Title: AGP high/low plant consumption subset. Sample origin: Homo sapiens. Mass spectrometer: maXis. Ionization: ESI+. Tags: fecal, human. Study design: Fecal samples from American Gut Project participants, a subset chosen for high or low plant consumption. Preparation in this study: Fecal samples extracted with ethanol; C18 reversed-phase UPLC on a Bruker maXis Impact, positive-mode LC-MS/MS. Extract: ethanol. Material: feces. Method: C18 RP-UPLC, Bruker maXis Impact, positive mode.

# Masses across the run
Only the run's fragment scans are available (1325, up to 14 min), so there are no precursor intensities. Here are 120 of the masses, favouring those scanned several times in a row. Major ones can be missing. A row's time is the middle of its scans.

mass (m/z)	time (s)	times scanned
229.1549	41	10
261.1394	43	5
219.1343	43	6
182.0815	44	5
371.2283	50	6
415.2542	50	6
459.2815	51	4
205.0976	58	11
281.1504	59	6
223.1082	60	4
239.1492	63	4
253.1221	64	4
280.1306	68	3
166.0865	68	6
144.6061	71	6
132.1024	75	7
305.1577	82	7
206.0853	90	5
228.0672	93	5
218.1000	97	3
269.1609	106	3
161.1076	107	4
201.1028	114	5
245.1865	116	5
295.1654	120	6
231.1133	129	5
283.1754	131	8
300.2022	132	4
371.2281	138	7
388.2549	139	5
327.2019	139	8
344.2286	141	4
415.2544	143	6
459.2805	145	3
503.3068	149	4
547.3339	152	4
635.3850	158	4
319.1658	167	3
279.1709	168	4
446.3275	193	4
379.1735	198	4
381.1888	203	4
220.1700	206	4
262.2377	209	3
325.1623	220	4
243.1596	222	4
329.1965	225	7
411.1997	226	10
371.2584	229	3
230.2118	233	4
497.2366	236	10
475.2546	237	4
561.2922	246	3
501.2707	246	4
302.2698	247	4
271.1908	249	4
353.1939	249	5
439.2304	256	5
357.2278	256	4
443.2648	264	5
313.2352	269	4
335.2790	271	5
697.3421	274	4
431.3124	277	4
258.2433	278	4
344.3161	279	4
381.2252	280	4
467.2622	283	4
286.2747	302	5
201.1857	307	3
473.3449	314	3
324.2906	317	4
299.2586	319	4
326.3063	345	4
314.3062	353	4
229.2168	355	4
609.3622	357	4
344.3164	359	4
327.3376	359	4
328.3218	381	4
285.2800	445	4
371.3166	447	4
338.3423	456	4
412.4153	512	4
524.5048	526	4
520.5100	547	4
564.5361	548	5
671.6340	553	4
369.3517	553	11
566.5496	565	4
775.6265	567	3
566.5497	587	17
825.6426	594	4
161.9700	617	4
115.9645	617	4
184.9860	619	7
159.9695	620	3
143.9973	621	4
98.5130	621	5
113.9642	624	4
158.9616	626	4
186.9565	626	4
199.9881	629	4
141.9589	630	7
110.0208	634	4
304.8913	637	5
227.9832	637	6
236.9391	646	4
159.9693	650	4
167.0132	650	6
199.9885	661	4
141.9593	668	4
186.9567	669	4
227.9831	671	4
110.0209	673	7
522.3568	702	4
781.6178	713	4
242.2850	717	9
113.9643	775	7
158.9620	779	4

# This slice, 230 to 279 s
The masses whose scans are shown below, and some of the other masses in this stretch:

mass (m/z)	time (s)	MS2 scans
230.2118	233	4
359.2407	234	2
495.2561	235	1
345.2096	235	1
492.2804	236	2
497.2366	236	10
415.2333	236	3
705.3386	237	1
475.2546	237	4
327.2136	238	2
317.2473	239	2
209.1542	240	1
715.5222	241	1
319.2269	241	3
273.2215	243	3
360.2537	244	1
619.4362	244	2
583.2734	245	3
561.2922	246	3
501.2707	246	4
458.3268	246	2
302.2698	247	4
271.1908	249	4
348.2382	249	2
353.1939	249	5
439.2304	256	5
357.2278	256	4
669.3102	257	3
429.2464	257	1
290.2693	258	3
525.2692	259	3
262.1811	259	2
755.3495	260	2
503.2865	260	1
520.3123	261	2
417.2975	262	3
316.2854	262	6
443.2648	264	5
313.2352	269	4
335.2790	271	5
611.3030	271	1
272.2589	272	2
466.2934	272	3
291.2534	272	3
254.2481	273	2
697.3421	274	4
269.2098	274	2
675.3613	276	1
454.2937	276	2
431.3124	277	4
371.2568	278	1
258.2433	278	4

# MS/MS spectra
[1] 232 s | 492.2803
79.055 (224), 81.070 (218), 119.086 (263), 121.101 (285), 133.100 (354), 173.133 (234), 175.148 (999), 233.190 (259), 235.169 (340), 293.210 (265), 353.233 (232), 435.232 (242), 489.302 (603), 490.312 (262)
Tentative composition C23H42NO10+.

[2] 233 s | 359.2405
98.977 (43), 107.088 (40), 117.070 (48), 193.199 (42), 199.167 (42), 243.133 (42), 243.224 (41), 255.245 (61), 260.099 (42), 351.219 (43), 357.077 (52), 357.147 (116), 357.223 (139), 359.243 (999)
Small ions: 117.070 C9H9+. No formula scored well. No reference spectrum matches.

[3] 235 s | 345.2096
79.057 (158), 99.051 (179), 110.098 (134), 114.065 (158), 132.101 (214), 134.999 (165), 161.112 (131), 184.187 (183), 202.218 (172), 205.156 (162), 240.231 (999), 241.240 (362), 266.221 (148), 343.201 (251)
No formula scored well. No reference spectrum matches.

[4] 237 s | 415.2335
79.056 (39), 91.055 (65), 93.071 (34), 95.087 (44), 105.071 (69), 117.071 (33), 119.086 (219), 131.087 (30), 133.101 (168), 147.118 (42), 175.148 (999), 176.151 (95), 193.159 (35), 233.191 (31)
Ion C21H35O8+, likely [M+H]+ of C21H34O8; structure open.
Peak formulas, by exact mass: m/z 91.055 C7H7+; m/z 105.071 C8H9+; m/z 119.086 C9H11+; m/z 133.101 C10H13+; m/z 147.118 C11H15+; m/z 175.148 C13H19+
Candidates for C21H34O8 [M+H]+, with the chance of each: CC(=O)OC(C)C=CC1=C(C)CC(OC2OC(CO)C(O)C(O)C2O)CC1(C)C (in silico): 11%; not listed: 89%

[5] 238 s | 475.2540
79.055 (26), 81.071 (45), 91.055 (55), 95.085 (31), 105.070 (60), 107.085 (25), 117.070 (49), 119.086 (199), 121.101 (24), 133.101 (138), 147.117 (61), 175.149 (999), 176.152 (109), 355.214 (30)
Tentative composition C23H39O10+. This ion alone may not settle the call.
Peak formulas, by exact mass: m/z 81.071 C6H9+; m/z 91.055 C7H7+; m/z 105.070 C8H9+; m/z 117.070 C9H9+; m/z 119.086 C9H11+; m/z 133.101 C10H13+; m/z 147.117 C11H15+; m/z 175.149 C13H19+

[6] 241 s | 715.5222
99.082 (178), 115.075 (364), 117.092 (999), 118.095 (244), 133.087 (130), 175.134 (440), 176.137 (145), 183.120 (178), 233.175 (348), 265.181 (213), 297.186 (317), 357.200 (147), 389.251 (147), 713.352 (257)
Tentatively PPG (12), CC(O)COC(C)COC(C)COC(C)COC(C)COC(C)COC(C)COC(C)COC(C)COC(C)COC(C)COC(C)CO (C36H74O13, [M+H]+). Class: Organooxygen compounds.
Peak formulas, by exact mass: m/z 115.075 C6H11O2+; m/z 117.092 C6H13O2+; m/z 175.134 C9H19O3+; m/z 233.175 C12H25O4+; m/z 265.181 C16H25O3+; m/z 297.186 C20H25O2+
Candidates for C36H74O13 [M+H]+, with the chance of each: PPG (12), CC(O)COC(C)COC(C)COC(C)COC(C)COC(C)COC(C)COC(C)COC(C)COC(C)COC(C)COC(C)CO: 51%; OCCCOCCCOCCCOCCCOCCCOCCCOCCCOCCCOCCCOCCCOCCCOCCCO: 5%; COCCOCCCOCCCOCCCOCCCOCCCOCCCOCCCOCCCOCCCOCCCOCCCO: 4%; not listed: 40%

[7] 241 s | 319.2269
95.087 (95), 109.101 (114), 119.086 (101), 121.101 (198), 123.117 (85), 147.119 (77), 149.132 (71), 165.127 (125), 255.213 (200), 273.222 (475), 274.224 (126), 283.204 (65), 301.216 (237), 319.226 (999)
Ion C20H31O3+, likely [M+H]+ of C20H30O3; structure open. Class: Prenol lipids.
Peak formulas, by exact mass: m/z 109.101 C8H13+; m/z 119.086 C9H11+; m/z 121.101 C9H13+; m/z 123.117 C9H15+; m/z 149.132 C11H17+; m/z 165.127 C11H17O+; m/z 273.222 C19H29O+ loss of CH2O2; m/z 301.216 C20H29O2+ loss of H2O; m/z 319.226 C20H31O3+ precursor
Candidates, with the chance of each: Isosteviol, CC12CCC3C(CCC4C(C)(C(=O)O)CCCC34C)(CC1=O)C2 as [M+H]+: 23%; Steviol, C=C1CC23CCC4C(C)(C(=O)O)CCCC4(C)C2CCC1(O)C3 as [M+H]+: 12%; C=C1CCC2C(C)(C(=O)O)CCCC2(C)C1CCC(=CCO)CO as [M+H-H2O]+: 8%; not listed: 57%

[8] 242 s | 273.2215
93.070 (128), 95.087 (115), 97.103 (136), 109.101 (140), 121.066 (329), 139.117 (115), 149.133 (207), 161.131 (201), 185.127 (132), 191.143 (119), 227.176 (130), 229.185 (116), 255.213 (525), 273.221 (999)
The ion is C19H29O+.

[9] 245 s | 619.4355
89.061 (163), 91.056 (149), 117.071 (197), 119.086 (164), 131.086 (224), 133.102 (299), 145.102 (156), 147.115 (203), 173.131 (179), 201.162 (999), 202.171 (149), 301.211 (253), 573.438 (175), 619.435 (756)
Small ions: 145.102 C11H13+, 133.102 C10H13+, 131.086 C10H11+, 119.086 C9H11+, 89.061 C4H9O2+. Often a marker: 89.061 (polyethylene glycol unit); isomers are possible. No formula scored well. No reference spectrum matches.

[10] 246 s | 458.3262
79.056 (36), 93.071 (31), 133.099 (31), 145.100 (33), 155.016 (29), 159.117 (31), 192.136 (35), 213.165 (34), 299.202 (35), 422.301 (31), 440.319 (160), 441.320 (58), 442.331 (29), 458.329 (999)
Tentative composition C28H44NO4+.

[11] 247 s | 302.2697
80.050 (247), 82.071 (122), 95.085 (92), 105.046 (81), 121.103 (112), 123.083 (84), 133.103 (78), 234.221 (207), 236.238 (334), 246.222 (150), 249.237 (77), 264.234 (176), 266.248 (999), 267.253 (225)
The ion is C17H36NO3+.
Peak formulas, by exact mass: m/z 80.050 C5H6N+; m/z 236.238 C16H30N+; m/z 266.248 C17H32NO+ loss of 2 H2O

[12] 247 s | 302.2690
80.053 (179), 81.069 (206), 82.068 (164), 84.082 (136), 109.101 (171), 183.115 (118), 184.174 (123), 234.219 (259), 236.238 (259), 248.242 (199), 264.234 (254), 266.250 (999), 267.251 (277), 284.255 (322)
The ion is C17H36NO3+.

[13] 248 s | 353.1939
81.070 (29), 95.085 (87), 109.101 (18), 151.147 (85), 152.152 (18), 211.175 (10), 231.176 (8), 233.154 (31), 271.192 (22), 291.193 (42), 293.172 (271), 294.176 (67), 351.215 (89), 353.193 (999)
Ion C17H30NaO6+, likely [M+Na]+ of C17H30O6; structure open.
Peak formulas, by exact mass: m/z 81.070 C6H9+; m/z 95.085 C7H11+; m/z 109.101 C8H13+; m/z 233.154 C15H21O2+; m/z 271.192 C15H27O4+ loss of C2H3NaO2; m/z 291.193 C16H28NaO3+ loss of CH2O3; m/z 293.172 C15H26NaO4+ loss of C2H4O2; m/z 353.193 C17H30NaO6+ precursor
Candidates for C17H30O6 [M+Na]+, with the chance of each: (3,7-diacetyloxy-2,8-dimethylnonan-5-yl) acetate, CC(=O)OC(CC(OC(C)=O)C(C)C)CC(OC(C)=O)C(C)C: 11%; 2,2-bis(acetyloxymethyl)nonyl acetate, CCCCCCCC(COC(C)=O)(COC(C)=O)COC(C)=O: 11%; not listed: 78%

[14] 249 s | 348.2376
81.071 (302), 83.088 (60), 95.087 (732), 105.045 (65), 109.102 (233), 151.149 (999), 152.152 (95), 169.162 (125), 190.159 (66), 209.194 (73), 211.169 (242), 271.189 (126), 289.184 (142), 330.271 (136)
Comes out with scan 13, and the two masses fit one molecule, C17H30O6, as [M+Na]+ there and [M+NH4]+ here. The ion is then C17H34NO6+.
Peak formulas, by exact mass: m/z 81.071 C6H9+; m/z 109.102 C8H13+; m/z 151.149 C11H19+; m/z 190.159 C13H20N+; m/z 211.169 C13H23O2+

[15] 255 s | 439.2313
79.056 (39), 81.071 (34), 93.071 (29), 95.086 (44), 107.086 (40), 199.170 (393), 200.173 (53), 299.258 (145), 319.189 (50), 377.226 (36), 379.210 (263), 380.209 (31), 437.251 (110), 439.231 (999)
Ion C21H36NaO8+, likely [M+Na]+ of C21H36O8; structure open.
Peak formulas, by exact mass: m/z 93.071 C7H9+; m/z 95.086 C7H11+; m/z 107.086 C8H11+; m/z 199.170 C12H23O2+; m/z 299.258 C18H35O3+; m/z 319.189 C17H28NaO4+; m/z 379.210 C19H32NaO6+ loss of C2H4O2; m/z 439.231 C21H36NaO8+ precursor

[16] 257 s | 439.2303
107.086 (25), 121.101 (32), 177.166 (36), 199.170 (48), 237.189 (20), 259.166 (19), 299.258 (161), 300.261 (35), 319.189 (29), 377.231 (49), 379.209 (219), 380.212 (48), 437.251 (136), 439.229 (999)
Ion C21H36NaO8+, likely [M+Na]+ of C21H36O8; structure open.
Peak formulas, by exact mass: m/z 107.086 C8H11+; m/z 121.101 C9H13+; m/z 199.170 C12H23O2+; m/z 259.166 C15H24NaO2+; m/z 299.258 C18H35O3+; m/z 319.189 C17H28NaO4+; m/z 377.231 C20H34NaO5+ loss of CH2O3; m/z 379.209 C19H32NaO6+ loss of C2H4O2; m/z 439.229 C21H36NaO8+ precursor

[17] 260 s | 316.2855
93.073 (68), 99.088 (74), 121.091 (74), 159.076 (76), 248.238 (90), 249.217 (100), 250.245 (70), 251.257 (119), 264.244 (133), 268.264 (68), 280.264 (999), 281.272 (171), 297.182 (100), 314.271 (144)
The ion is C18H38NO3+.
Peak formulas, by exact mass: m/z 248.238 C17H30N+; m/z 268.264 C17H34NO+ loss of CH4O2; m/z 280.264 C18H34NO+ loss of 2 H2O
Candidates, with the chance of each: FA 18:1+1O, CCCCCCCCC1OC1CCCCCCCC(=O)O as [M+NH4]+: 18%; Prosopine, CC(O)CCCCCCCCCCC1CCC(O)C(CO)N1 as [M+H]+: 6%; not listed: 76%

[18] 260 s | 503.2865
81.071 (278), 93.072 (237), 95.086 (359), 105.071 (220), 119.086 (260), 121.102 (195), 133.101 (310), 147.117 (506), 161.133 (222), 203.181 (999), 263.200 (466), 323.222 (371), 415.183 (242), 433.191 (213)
The ion is C25H43O10+. This ion alone may not settle the call.
Peak formulas, by exact mass: m/z 81.071 C6H9+; m/z 95.086 C7H11+; m/z 105.071 C8H9+; m/z 119.086 C9H11+; m/z 121.102 C9H13+; m/z 133.101 C10H13+; m/z 147.117 C11H15+; m/z 161.133 C12H17+; m/z 203.181 C15H23+; m/z 263.200 C17H27O2+; m/z 323.222 C19H31O4+

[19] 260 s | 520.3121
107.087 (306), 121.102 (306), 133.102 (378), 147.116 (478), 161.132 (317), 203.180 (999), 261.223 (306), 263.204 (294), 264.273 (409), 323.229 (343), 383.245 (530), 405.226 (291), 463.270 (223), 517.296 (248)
Tentative composition C25H46NO10+.
Peak formulas, by exact mass: m/z 121.102 C9H13+; m/z 133.102 C10H13+; m/z 147.116 C11H15+; m/z 161.132 C12H17+; m/z 203.180 C15H23+; m/z 383.245 C21H35O6+; m/z 405.226 C23H33O6+

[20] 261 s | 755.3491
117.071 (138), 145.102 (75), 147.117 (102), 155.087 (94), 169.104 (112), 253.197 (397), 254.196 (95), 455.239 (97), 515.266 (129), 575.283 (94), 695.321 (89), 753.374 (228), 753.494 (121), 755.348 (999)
Small ions: 147.117 C11H15+. No formula scored well. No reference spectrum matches.

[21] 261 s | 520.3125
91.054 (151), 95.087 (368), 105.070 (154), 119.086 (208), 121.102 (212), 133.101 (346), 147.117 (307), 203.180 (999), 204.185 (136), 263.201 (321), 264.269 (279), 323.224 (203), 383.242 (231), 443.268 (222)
The ion is C25H46NO10+.
Peak formulas, by exact mass: m/z 91.054 C7H7+; m/z 95.087 C7H11+; m/z 105.070 C8H9+; m/z 119.086 C9H11+; m/z 121.102 C9H13+; m/z 133.101 C10H13+; m/z 147.117 C11H15+; m/z 203.180 C15H23+; m/z 263.201 C17H27O2+; m/z 264.269 C18H34N+; m/z 323.224 C19H31O4+; m/z 383.242 C21H35O6+

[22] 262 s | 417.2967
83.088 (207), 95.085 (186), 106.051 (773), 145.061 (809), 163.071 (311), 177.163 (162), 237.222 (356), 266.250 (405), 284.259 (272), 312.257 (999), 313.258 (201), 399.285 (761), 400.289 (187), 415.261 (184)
Ion C21H41N2O6+, likely [M+H]+ of C21H40N2O6; structure open. Class: Carboxylic acids and derivatives.
Peak formulas, by exact mass: m/z 95.085 C7H11+; m/z 106.051 C3H8NO3+; m/z 145.061 C5H9N2O3+; m/z 163.071 C5H11N2O4+; m/z 177.163 C13H21+; m/z 237.222 C16H29O+; m/z 266.250 C17H32NO+; m/z 284.259 C17H34NO2+; m/z 399.285 C21H39N2O5+ loss of H2O
Candidates for C21H40N2O6 [M+H]+, with the chance of each: CCCCCCCCCCCCCC(O)CC(=O)NCC(=O)NC(CO)C(=O)O (in silico): 15%; CC(C)CCCCCCCCCCC(O)CC(=O)NCC(=O)NC(CO)C(=O)O (in silico): 6%; not listed: 79%

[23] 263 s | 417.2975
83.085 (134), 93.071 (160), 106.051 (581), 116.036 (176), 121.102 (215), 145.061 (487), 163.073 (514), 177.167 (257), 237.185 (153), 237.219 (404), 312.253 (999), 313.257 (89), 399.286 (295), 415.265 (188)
Ion C21H41N2O6+, likely [M+H]+ of C21H40N2O6; structure open.
Peak formulas, by exact mass: m/z 83.085 C6H11+; m/z 93.071 C7H9+; m/z 106.051 C3H8NO3+; m/z 116.036 C7H4N2+•; m/z 121.102 C9H13+; m/z 145.061 C5H9N2O3+; m/z 237.185 C15H25O2+; m/z 312.253 C18H34NO3+; m/z 399.286 C21H39N2O5+ loss of H2O
Candidates for C21H40N2O6 [M+H]+, with the chance of each: CCCCCCCCCCCCCC(O)CC(=O)NCC(=O)NC(CO)C(=O)O (in silico): 13%; CC(C)CCCCCCCCCCC(O)CC(=O)NCC(=O)NC(CO)C(=O)O (in silico): 5%; not listed: 82%

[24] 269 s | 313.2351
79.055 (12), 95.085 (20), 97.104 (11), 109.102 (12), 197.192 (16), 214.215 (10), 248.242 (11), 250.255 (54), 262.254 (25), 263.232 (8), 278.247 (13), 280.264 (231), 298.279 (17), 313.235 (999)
The ion is C16H34NaO4+. This ion alone may not settle the call.

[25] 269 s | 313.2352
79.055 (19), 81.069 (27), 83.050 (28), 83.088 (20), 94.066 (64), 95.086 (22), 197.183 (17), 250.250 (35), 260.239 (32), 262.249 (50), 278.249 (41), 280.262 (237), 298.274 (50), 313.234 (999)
The ion is C16H34NaO4+. This ion alone may not settle the call.

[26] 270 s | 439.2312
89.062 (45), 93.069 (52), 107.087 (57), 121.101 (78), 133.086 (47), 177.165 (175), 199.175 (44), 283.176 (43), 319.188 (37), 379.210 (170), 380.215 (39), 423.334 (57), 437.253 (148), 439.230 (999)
Tentative composition C21H36NaO8+. A better scan would help confirm this.
Peak formulas, by exact mass: m/z 93.069 C7H9+; m/z 121.101 C9H13+; m/z 133.086 C6H13O3+; m/z 177.165 C13H21+; m/z 283.176 C12H27O7+; m/z 319.188 C17H28NaO4+; m/z 379.210 C19H32NaO6+ loss of C2H4O2; m/z 439.230 C21H36NaO8+ precursor

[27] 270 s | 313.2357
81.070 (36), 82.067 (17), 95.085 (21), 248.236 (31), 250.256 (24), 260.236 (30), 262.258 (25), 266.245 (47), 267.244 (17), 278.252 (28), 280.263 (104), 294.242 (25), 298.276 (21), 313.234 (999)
Small ions: 95.085 C7H11+, 81.070 C6H9+. No formula scored well. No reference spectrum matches.

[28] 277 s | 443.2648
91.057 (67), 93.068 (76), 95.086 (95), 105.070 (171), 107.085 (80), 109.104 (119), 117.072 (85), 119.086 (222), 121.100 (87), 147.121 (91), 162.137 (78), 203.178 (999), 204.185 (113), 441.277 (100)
The ion is C23H39O8+. A better scan would help confirm this.

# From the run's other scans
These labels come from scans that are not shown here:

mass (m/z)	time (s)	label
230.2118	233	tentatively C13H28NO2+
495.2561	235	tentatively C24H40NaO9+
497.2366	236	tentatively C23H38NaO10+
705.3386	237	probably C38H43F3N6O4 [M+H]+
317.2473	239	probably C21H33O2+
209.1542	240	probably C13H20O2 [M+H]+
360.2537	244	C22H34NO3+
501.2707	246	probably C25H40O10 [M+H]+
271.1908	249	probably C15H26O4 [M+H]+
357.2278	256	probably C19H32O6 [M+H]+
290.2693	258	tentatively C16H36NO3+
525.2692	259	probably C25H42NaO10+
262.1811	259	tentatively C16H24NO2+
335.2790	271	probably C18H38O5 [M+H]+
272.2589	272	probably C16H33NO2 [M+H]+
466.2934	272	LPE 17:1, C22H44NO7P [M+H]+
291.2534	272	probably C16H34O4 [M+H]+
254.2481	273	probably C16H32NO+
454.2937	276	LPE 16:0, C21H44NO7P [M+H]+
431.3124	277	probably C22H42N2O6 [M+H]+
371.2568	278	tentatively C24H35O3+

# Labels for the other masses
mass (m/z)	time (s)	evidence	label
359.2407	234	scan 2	unknown
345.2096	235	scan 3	unknown
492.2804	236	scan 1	tentatively C23H42NO10+
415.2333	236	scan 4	probably C21H34O8 [M+H]+
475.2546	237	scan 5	tentatively C23H39O10+
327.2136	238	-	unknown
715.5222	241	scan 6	tentatively PPG (12), C36H74O13 [M+H]+, usually a lab contaminant
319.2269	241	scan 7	probably C20H30O3 [M+H]+
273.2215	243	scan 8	probably C19H29O+
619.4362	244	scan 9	unknown
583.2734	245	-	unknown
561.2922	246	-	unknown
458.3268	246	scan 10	tentatively C28H44NO4+
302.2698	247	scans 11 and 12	C17H36NO3+
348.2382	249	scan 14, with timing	probably [M+NH4]+ of the molecule that gives 353.1939 (C17H30O6)
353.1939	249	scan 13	probably C17H30O6 [M+Na]+
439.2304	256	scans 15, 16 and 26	probably C21H36O8 [M+Na]+
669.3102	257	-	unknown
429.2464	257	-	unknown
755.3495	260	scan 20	unknown
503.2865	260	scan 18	probably C25H43O10+
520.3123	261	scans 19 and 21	tentatively C25H46NO10+
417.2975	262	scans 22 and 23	probably C21H40N2O6 [M+H]+
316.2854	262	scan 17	C18H38NO3+
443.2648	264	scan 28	probably C23H39O8+
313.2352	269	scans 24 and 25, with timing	probably [M+Na]+ of the molecule that gives 291.2534 (C16H34O4)
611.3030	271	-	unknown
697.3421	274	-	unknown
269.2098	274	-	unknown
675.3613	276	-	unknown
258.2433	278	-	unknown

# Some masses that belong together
- At 249 s, 2 masses probably come from one molecule, C17H30O6: 353.1939 [M+Na]+ and 348.2382 [M+NH4]+.
- At 272 s, 2 masses probably come from one molecule, C16H34O4: 291.2534 [M+H]+ and 313.2352 [M+Na]+.